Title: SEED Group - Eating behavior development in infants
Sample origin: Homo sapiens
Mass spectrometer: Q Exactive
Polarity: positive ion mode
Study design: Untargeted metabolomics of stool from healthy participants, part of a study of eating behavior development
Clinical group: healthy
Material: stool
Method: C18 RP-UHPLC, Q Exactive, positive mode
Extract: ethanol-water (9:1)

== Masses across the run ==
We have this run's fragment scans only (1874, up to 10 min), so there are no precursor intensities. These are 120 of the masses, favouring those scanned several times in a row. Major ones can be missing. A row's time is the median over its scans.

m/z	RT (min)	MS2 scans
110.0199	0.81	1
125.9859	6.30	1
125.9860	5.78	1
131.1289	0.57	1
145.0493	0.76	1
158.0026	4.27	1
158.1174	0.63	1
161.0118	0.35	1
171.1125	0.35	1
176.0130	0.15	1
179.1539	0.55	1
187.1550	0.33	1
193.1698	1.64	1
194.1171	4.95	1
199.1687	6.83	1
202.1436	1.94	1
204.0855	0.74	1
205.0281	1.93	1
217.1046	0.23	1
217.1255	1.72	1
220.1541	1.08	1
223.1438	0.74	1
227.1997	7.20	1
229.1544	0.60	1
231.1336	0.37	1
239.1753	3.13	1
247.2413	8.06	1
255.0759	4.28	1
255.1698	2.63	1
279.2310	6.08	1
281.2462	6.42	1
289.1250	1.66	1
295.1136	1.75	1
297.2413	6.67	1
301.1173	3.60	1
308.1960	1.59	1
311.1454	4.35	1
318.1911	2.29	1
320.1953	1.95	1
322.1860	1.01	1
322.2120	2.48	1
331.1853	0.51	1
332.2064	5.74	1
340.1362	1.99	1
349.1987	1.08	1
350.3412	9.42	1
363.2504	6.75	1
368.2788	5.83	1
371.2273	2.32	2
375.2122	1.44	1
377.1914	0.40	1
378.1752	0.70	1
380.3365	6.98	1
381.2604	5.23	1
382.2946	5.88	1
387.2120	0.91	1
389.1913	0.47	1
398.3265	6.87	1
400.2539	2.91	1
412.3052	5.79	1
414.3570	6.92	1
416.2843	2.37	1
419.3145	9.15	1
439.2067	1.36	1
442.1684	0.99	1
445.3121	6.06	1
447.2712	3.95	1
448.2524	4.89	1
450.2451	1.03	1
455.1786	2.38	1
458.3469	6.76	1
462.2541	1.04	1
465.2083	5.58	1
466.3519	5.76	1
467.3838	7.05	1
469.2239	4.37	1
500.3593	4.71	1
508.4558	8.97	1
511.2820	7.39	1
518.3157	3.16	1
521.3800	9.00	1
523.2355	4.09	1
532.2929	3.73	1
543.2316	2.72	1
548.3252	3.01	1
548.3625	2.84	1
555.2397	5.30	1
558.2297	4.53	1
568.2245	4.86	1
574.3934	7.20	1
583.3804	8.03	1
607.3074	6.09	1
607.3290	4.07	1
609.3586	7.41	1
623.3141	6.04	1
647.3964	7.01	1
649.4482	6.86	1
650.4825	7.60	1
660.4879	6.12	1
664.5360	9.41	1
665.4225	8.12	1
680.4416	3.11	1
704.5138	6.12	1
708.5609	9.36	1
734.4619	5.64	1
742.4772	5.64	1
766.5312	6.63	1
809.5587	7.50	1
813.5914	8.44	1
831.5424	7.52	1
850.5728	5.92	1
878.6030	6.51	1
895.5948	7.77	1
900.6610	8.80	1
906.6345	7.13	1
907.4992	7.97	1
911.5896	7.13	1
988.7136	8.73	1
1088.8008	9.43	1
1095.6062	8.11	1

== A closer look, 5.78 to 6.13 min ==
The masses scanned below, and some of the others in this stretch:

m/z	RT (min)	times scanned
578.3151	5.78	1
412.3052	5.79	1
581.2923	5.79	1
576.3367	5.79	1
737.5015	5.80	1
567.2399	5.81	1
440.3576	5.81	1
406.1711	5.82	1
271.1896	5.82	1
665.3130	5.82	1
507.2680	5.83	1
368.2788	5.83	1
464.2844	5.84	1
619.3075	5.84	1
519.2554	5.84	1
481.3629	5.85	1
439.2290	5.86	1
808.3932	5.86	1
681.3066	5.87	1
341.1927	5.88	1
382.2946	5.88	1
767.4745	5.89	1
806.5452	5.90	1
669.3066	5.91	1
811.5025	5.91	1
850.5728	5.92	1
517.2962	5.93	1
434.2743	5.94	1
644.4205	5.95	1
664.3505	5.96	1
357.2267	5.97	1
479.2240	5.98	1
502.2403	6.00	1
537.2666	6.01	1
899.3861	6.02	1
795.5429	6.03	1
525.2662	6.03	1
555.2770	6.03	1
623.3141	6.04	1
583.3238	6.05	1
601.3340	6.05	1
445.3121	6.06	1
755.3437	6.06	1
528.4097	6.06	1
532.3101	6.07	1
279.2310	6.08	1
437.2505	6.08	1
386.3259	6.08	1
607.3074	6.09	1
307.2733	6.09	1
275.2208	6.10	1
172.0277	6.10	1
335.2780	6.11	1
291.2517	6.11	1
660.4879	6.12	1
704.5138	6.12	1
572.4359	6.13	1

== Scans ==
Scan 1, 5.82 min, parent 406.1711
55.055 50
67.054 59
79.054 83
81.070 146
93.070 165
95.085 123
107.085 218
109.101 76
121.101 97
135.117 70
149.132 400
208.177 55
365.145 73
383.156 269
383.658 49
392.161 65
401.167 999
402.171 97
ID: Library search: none. No formula scored well. Small ions: 149.132 C11H17+, 135.117 C10H15+, 121.101 C9H13+, 109.101 C8H13+, 107.085 C8H11+, 95.085 C7H11+, 93.070 C7H9+, 81.070 C6H9+, 79.054 C6H7+, 67.054 C5H7+, 55.055 C4H7+.

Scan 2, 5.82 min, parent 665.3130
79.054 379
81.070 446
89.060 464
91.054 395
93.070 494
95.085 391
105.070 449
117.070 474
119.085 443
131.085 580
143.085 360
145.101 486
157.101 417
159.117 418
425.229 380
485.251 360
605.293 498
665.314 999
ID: Likely formula C32H50O13 ([M+Na]+, ion C32H50NaO13+). This ion alone may not settle the call. Confidence 0.78.
Peak formulas, by exact mass:
m/z 665.314 C32H50NaO13+ (precursor)
m/z 605.293 C30H46NaO11+ loss of C2H4O2
m/z 485.251 C26H38NaO7+
m/z 425.229 C24H34NaO5+
m/z 159.117 C12H15+
m/z 157.101 C12H13+
m/z 145.101 C11H13+
m/z 143.085 C11H11+
m/z 131.085 C10H11+
m/z 119.085 C9H11+
m/z 117.070 C9H9+
m/z 105.070 C8H9+
m/z 95.085 C7H11+
m/z 93.070 C7H9+
m/z 91.054 C7H7+
m/z 89.060 C4H9O2+
m/z 81.070 C6H9+
m/z 79.054 C6H7+

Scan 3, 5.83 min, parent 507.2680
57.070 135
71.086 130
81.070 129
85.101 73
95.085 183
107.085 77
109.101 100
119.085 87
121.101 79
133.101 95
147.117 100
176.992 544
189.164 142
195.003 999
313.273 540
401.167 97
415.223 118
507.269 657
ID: Probably LPG 16:0, C22H45O9P, as [M+Na]+. Confidence 0.84.
Peak formulas, by exact mass:
m/z 507.269 C22H45NaO9P+ (precursor)
m/z 313.273 C19H37O3+
m/z 195.003 C3H9NaO6P+
m/z 189.164 C14H21+
m/z 176.992 C3H7NaO5P+
m/z 147.117 C11H15+
m/z 121.101 C9H13+
m/z 119.085 C9H11+
m/z 109.101 C8H13+
m/z 107.085 C8H11+
m/z 95.085 C7H11+
m/z 85.101 C6H13+
m/z 81.070 C6H9+
m/z 71.086 C5H11+
m/z 57.070 C4H9+

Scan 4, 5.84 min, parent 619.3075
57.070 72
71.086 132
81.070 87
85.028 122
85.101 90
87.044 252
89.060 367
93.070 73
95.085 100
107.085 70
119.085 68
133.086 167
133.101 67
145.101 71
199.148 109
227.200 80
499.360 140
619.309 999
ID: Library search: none. Candidate ion formulas, none certain: C33H47O11+ 0.25; C31H48NaO11+ 0.14. Small ions: 145.101 C11H13+, 119.085 C9H11+, 107.085 C8H11+, 95.085 C7H11+, 93.070 C7H9+, 89.060 C4H9O2+, 87.044 C4H7O2+, 85.101 C6H13+, 85.028 C4H5O2+, 81.070 C6H9+, 71.086 C5H11+, 57.070 C4H9+.

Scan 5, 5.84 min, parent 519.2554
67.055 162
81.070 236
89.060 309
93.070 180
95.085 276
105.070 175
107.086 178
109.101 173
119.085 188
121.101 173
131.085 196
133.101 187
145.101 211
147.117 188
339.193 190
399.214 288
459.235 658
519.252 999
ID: Likely formula C26H40O9 ([M+Na]+, ion C26H40NaO9+). Confidence 0.97.
Peak formulas, by exact mass:
m/z 519.252 C26H40NaO9+ (precursor)
m/z 459.235 C24H36NaO7+ loss of C2H4O2
m/z 339.193 C20H28NaO3+
m/z 147.117 C11H15+
m/z 145.101 C11H13+
m/z 131.085 C10H11+
m/z 121.101 C9H13+
m/z 119.085 C9H11+
m/z 109.101 C8H13+
m/z 107.086 C8H11+
m/z 105.070 C8H9+
m/z 95.085 C7H11+
m/z 93.070 C7H9+
m/z 89.060 C4H9O2+
m/z 81.070 C6H9+
m/z 67.055 C5H7+

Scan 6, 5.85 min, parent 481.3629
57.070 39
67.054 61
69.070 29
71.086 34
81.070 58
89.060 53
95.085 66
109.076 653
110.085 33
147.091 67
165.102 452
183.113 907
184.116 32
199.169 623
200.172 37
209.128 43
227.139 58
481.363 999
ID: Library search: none. Candidate ion formulas, none certain: C27H49N2O5+ 0.71. If C27H49N2O5+: peaks explained: 227.139 C11H19N2O3+, 209.128 C11H17N2O2+, 199.169 C12H23O2+, 183.113 C9H15N2O2+, 165.102 C9H13N2O+, 147.091 C9H11N2+, 109.076 C6H9N2+, 95.085 C7H11+, 81.070 C6H9+, 67.054 C5H7+, 57.070 C4H9+.

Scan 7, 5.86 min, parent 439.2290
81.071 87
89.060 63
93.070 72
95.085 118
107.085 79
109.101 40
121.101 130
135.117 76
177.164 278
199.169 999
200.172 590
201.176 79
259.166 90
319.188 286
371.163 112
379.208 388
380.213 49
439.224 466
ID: Tentative composition C21H36NaO8+. Confidence 0.63.
Peak formulas, by exact mass:
m/z 379.208 C19H32NaO6+ loss of C2H4O2
m/z 319.188 C17H28NaO4+
m/z 259.166 C15H24NaO2+
m/z 199.169 C12H23O2+
m/z 177.164 C13H21+
m/z 135.117 C10H15+
m/z 121.101 C9H13+
m/z 109.101 C8H13+
m/z 107.085 C8H11+
m/z 95.085 C7H11+
m/z 93.070 C7H9+
m/z 89.060 C4H9O2+

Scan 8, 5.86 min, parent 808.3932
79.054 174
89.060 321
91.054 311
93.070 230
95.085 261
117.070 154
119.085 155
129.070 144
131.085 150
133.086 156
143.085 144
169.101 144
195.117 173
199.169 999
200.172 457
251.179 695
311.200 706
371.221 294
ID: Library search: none. No formula scored well. Small ions: 169.101 C13H13+, 143.085 C11H11+, 131.085 C10H11+, 129.070 C10H9+, 119.085 C9H11+, 117.070 C9H9+, 95.085 C7H11+, 93.070 C7H9+, 91.054 C7H7+, 89.060 C4H9O2+, 79.054 C6H7+.

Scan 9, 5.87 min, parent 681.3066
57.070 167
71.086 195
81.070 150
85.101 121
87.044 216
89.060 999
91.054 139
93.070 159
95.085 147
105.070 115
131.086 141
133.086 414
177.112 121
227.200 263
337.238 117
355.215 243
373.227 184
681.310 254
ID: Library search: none. Candidate ion formulas, none certain: C29H49N2O16+ 0.19. Small ions: 131.086 C10H11+, 105.070 C8H9+, 95.085 C7H11+, 93.070 C7H9+, 91.054 C7H7+, 89.060 C4H9O2+, 87.044 C4H7O2+, 85.101 C6H13+, 81.070 C6H9+, 71.086 C5H11+, 57.070 C4H9+.

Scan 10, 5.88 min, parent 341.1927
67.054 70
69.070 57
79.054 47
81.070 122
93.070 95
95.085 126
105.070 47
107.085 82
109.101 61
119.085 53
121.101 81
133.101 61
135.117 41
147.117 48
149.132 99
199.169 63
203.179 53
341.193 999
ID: Tentative composition C16H30NaO6+. The call may need more than this one scan. Confidence 0.57.
Peak formulas, by exact mass:
m/z 341.193 C16H30NaO6+ (precursor)
m/z 203.179 C15H23+
m/z 199.169 C12H23O2+
m/z 149.132 C11H17+
m/z 147.117 C11H15+
m/z 135.117 C10H15+
m/z 121.101 C9H13+
m/z 119.085 C9H11+
m/z 109.101 C8H13+
m/z 107.085 C8H11+
m/z 105.070 C8H9+
m/z 95.085 C7H11+
m/z 93.070 C7H9+
m/z 81.070 C6H9+
m/z 79.054 C6H7+
m/z 69.070 C5H9+
m/z 67.054 C5H7+

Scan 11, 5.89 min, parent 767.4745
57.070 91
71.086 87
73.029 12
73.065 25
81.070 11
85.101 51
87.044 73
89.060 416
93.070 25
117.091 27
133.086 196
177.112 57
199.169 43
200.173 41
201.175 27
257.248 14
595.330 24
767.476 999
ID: Likely formula C36H72O15 ([M+Na]+, ion C36H72NaO15+). A better scan would help confirm this. Confidence 0.75.
Peak formulas, by exact mass:
m/z 767.476 C36H72NaO15+ (precursor)
m/z 595.330 C26H52NaO13+
m/z 199.169 C12H23O2+
m/z 177.112 C8H17O4+
m/z 117.091 C6H13O2+
m/z 93.070 C7H9+
m/z 89.060 C4H9O2+
m/z 87.044 C4H7O2+
m/z 85.101 C6H13+
m/z 73.065 C4H9O+
m/z 71.086 C5H11+
m/z 57.070 C4H9+
Ranked candidates for C36H72O15 [M+Na]+:
CCCCCCCCCC(=O)OCCOCCOCCOCCOCCOCCOCCOCCOCCOCCOCCOCCOCCO 38%
other 62%

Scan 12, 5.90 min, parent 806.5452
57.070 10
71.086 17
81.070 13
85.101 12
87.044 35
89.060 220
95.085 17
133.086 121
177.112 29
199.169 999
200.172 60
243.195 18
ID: Likely CCCCCCCCCC(=O)OCCOCCOCCOCCOCCOCCOCCOCCOCCOCCOCCOCCOCCOCCO (C38H76O16, [M+NH4]+). Confidence 0.73. Class: Fatty Acyls.
Peak formulas, by exact mass:
m/z 199.169 C12H23O2+ from *CCOC(=O)CCCCCCCCC
m/z 89.060 C4H9O2+ from *CCOCCO
Ranked candidates for C38H76O16 [M+NH4]+:
CCCCCCCCCC(=O)OCCOCCOCCOCCOCCOCCOCCOCCOCCOCCOCCOCCOCCOCCO 73%
other 27%

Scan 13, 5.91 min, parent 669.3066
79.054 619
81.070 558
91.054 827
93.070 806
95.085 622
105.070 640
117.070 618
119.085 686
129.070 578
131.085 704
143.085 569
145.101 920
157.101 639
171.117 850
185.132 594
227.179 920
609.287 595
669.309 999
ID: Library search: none. Candidate ion formulas, none certain: C28H49N2O16+ 0.18. Mass differences fit C2H4O2 to 609.287. Small ions: 171.117 C13H15+, 157.101 C12H13+, 145.101 C11H13+, 143.085 C11H11+, 131.085 C10H11+, 129.070 C10H9+, 119.085 C9H11+, 117.070 C9H9+, 105.070 C8H9+, 95.085 C7H11+, 93.070 C7H9+, 91.054 C7H7+, 81.070 C6H9+, 79.054 C6H7+.

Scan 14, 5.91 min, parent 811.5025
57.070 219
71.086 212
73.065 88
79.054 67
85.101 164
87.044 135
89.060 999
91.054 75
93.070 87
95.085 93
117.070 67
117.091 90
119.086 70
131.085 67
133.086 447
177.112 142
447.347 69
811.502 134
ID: Appears at about the same time as scan 12, and together they fit one molecule, C38H76O16, as [M+NH4]+ there and [M+Na]+ here. Tentatively CCCCCCCCCC(=O)OCCOCCOCCOCCOCCOCCOCCOCCOCCOCCOCCOCCOCCOCCO (C38H76O16, [M+Na]+). Confidence 0.68. Class: Fatty Acyls. This ion alone may not settle the call.
Peak formulas, by exact mass:
m/z 811.502 C38H76NaO16+ (precursor)
m/z 177.112 C8H17O4+
m/z 131.085 C10H11+
m/z 119.086 C9H11+
m/z 117.091 C6H13O2+
m/z 117.070 C9H9+
m/z 95.085 C7H11+
m/z 93.070 C7H9+
m/z 91.054 C7H7+
m/z 89.060 C4H9O2+
m/z 87.044 C4H7O2+
m/z 85.101 C6H13+
m/z 79.054 C6H7+
m/z 73.065 C4H9O+
m/z 71.086 C5H11+
m/z 57.070 C4H9+

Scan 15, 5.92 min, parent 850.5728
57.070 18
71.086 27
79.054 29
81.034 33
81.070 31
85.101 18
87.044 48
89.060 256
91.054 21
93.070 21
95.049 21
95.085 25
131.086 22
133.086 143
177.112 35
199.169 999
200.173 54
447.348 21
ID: Tentatively CCCCCCCCCC(=O)OCCOCCOCCOCCOCCOCCOCCOCCOCCOCCOCCOCCOCCOCCOCCO (C40H80O17, [M+NH4]+). Confidence 0.67.
Peak formulas, by exact mass:
m/z 199.169 C12H23O2+
m/z 89.060 C4H9O2+
m/z 87.044 C4H7O2+
Ranked candidates for C40H80O17 [M+NH4]+:
CCCCCCCCCC(=O)OCCOCCOCCOCCOCCOCCOCCOCCOCCOCCOCCOCCOCCOCCOCCO 67%
other 33%

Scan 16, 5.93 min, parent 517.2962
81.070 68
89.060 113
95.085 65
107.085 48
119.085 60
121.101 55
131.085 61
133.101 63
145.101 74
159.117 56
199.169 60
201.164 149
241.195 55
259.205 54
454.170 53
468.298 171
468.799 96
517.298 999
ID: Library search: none. No formula scored well. Small ions: 159.117 C12H15+, 145.101 C11H13+, 131.085 C10H11+, 121.101 C9H13+, 119.085 C9H11+, 107.085 C8H11+, 95.085 C7H11+, 89.060 C4H9O2+, 81.070 C6H9+.

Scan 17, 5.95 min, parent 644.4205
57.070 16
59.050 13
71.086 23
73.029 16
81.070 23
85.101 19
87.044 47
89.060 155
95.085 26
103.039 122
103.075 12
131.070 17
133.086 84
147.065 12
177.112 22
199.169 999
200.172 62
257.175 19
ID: Likely CCCCCCCCCC(=O)OCCOCCOCCOCCOCCOCCOCCOCCOCCOCC(=O)O (C30H58O13, [M+NH4]+). Confidence 0.79. Class: Carboxylic acids and derivatives.
Peak formulas, by exact mass:
m/z 199.169 C12H23O2+ from *CCOC(=O)CCCCCCCCC
m/z 103.039 C4H7O3+ from *CCOCC(=O)O
m/z 89.060 C4H9O2+
m/z 87.044 C4H7O2+
Ranked candidates for C30H58O13 [M+NH4]+:
CCCCCCCCCC(=O)OCCOCCOCCOCCOCCOCCOCCOCCOCCOCC(=O)O 79%
other 21%

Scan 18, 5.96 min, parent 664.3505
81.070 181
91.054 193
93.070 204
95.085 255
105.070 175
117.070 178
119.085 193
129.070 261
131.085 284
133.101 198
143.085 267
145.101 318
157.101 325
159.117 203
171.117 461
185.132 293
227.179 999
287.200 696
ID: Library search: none. Candidate ion formulas, none certain: C31H54NO14+ 0.37. Small ions: 171.117 C13H15+, 159.117 C12H15+, 157.101 C12H13+, 145.101 C11H13+, 143.085 C11H11+, 131.085 C10H11+, 129.070 C10H9+, 119.085 C9H11+, 117.070 C9H9+, 105.070 C8H9+, 95.085 C7H11+, 93.070 C7H9+, 91.054 C7H7+, 81.070 C6H9+.

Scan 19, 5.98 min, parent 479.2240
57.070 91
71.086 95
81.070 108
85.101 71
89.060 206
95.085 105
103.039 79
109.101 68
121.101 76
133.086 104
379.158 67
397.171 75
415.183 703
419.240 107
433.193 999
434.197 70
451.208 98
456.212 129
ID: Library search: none. No formula scored well. Small ions: 121.101 C9H13+, 109.101 C8H13+, 103.039 C4H7O3+, 95.085 C7H11+, 89.060 C4H9O2+, 85.101 C6H13+, 81.070 C6H9+, 71.086 C5H11+, 57.070 C4H9+.

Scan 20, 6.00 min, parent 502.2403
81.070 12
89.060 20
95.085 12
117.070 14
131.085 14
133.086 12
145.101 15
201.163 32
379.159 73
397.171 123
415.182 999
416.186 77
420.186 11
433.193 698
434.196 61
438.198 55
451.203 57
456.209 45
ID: Tentative composition C22H41KNO9+. This ion alone may not settle the call. Much of the strong signal is not assigned to this ion.

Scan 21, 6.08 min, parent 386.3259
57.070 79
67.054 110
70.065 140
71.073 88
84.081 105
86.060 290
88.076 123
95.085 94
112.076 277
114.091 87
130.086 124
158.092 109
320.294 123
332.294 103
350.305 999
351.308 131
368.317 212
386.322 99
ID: Composition C22H44NO4+; not identified further. Confidence 0.99.
Peak formulas, by exact mass:
m/z 386.322 C22H44NO4+ (precursor)
m/z 368.317 C22H42NO3+ loss of H2O
m/z 350.305 C22H40NO2+ loss of 2 H2O
m/z 332.294 C22H38NO+ loss of 3 H2O
m/z 320.294 C21H38NO+
m/z 130.086 C6H12NO2+
m/z 114.091 C6H12NO+
m/z 112.076 C6H10NO+
m/z 95.085 C7H11+
m/z 88.076 C4H10NO+
m/z 86.060 C4H8NO+
m/z 84.081 C5H10N+
m/z 70.065 C4H8N+
m/z 67.054 C5H7+
m/z 57.070 C4H9+

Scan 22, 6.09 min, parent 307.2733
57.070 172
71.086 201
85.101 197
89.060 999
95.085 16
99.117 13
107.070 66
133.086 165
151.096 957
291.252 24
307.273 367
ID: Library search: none. No formula scored well. Small ions: 107.070 C4H11O3+, 89.060 C4H9O2+, 85.101 C6H13+, 71.086 C5H11+, 57.070 C4H9+.

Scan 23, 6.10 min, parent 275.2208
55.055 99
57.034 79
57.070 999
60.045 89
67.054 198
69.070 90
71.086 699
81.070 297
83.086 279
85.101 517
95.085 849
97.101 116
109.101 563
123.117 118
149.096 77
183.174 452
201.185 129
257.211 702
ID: Lipid MG 12:0 (C15H30O4, [M+H]+); chains and positions are not fixed. Confidence 0.93.
Peak formulas, by exact mass:
m/z 257.211 C15H29O3+ loss of H2O
m/z 201.185 C12H25O2+ loss of C3H6O2
m/z 183.174 C12H23O+ loss of C3H8O3
m/z 149.096 C10H13O+
m/z 123.117 C9H15+
m/z 109.101 C8H13+
m/z 97.101 C7H13+
m/z 95.085 C7H11+
m/z 85.101 C6H13+
m/z 83.086 C6H11+
m/z 81.070 C6H9+
m/z 71.086 C5H11+
m/z 69.070 C5H9+
m/z 67.054 C5H7+
m/z 57.070 C4H9+
m/z 57.034 C3H5O+
m/z 55.055 C4H7+

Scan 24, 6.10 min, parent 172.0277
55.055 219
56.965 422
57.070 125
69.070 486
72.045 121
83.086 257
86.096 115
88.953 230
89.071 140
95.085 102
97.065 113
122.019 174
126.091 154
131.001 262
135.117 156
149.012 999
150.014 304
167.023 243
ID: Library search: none. No formula scored well. Small ions: 55.055 C4H7+.

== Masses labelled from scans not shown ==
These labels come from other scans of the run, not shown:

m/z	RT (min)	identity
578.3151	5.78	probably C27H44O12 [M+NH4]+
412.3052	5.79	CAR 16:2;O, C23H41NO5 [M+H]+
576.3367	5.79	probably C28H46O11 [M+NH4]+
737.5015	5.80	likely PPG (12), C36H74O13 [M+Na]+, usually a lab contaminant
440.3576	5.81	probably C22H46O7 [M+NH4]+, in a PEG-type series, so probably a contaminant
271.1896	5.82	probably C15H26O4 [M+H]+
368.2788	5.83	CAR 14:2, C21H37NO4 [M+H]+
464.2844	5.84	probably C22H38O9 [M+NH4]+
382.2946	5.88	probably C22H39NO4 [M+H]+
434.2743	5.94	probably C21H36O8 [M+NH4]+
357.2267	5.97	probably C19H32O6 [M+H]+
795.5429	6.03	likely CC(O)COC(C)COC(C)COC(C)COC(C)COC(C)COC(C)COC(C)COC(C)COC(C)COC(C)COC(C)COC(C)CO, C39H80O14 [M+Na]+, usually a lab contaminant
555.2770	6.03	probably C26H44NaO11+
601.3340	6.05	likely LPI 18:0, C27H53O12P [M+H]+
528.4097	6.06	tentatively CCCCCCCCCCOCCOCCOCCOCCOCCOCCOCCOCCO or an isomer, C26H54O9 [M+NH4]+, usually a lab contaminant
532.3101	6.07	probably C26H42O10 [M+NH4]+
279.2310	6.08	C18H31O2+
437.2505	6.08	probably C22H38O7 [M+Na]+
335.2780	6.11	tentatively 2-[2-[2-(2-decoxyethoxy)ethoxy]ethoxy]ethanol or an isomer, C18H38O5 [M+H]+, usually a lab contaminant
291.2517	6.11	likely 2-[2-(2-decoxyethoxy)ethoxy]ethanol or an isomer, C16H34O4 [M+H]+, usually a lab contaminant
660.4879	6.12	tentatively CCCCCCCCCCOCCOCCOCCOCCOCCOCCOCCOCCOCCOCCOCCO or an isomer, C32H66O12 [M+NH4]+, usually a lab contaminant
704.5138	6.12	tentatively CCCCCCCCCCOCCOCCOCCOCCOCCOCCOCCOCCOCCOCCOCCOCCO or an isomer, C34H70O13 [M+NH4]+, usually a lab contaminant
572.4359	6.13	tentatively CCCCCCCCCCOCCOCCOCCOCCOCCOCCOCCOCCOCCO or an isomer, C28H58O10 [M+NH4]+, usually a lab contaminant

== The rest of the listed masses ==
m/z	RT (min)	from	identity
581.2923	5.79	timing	probably [M+Na]+ of the molecule that gives 576.3367 (C28H46O11)
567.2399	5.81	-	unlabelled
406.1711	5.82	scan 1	unlabelled
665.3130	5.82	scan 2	probably C32H50O13 [M+Na]+
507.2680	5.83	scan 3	likely LPG 16:0, C22H45O9P [M+Na]+
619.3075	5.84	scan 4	unlabelled
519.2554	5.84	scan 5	probably C26H40O9 [M+Na]+
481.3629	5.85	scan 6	unlabelled
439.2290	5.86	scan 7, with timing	probably [M+Na]+ of the molecule that gives 434.2743 (C21H36O8)
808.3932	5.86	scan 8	unlabelled
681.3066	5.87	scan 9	unlabelled
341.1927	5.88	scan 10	tentatively C16H30NaO6+
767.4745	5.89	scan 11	probably C36H72O15 [M+Na]+
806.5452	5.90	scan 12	likely CCCCCCCCCC(=O)OCCOCCOCCOCCOCCOCCOCCOCCOCCOCCOCCOCCOCCOCCO, C38H76O16 [M+NH4]+, usually a lab contaminant
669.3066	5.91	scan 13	unlabelled
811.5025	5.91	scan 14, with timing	probably [M+Na]+ of the molecule that gives 806.5452 (C38H76O16), usually a lab contaminant
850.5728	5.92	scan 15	tentatively CCCCCCCCCC(=O)OCCOCCOCCOCCOCCOCCOCCOCCOCCOCCOCCOCCOCCOCCOCCO, C40H80O17 [M+NH4]+, usually a lab contaminant
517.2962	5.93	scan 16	unlabelled
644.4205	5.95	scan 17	likely CCCCCCCCCC(=O)OCCOCCOCCOCCOCCOCCOCCOCCOCCOCC(=O)O, C30H58O13 [M+NH4]+, usually a lab contaminant
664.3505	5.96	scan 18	unlabelled
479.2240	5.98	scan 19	unlabelled
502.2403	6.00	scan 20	tentatively C22H41KNO9+ (the spectrum may be mixed)
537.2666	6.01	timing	probably [M+Na]+ of the molecule that gives 532.3101 (C26H42O10)
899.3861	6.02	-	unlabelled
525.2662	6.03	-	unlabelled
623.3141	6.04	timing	probably [M+Na]+ of the molecule that gives 601.3340 (likely LPI 18:0)
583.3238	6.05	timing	probably [M+H-H2O]+ of the molecule that gives 601.3340 (likely LPI 18:0)
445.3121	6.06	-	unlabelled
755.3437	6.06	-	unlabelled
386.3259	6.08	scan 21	C22H44NO4+
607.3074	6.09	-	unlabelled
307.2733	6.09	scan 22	unlabelled
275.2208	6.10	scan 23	MG 12:0, C15H30O4 [M+H]+
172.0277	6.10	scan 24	unlabelled

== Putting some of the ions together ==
- At 5.79 min, 2 masses probably come from one molecule, C28H46O11: 576.3367 [M+NH4]+ and 581.2923 [M+Na]+.
- At 5.90 min, 2 masses probably come from one molecule, likely CCCCCCCCCC(=O)OCCOCCOCCOCCOCCOCCOCCOCCOCCOCCOCCOCCOCCOCCO (C38H76O16), usually a lab contaminant: 806.5452 [M+NH4]+ and 811.5025 [M+Na]+.
- At 5.94 min, 2 masses probably come from one molecule, C21H36O8: 434.2743 [M+NH4]+ and 439.2290 [M+Na]+.
- At 6.05 min, 3 masses probably come from one molecule, likely LPI 18:0 (C27H53O12P): 601.3340 [M+H]+, 623.3141 [M+Na]+ and 583.3238 [M+H-H2O]+.
- At 6.07 min, 2 masses probably come from one molecule, C26H42O10: 532.3101 [M+NH4]+ and 537.2666 [M+Na]+.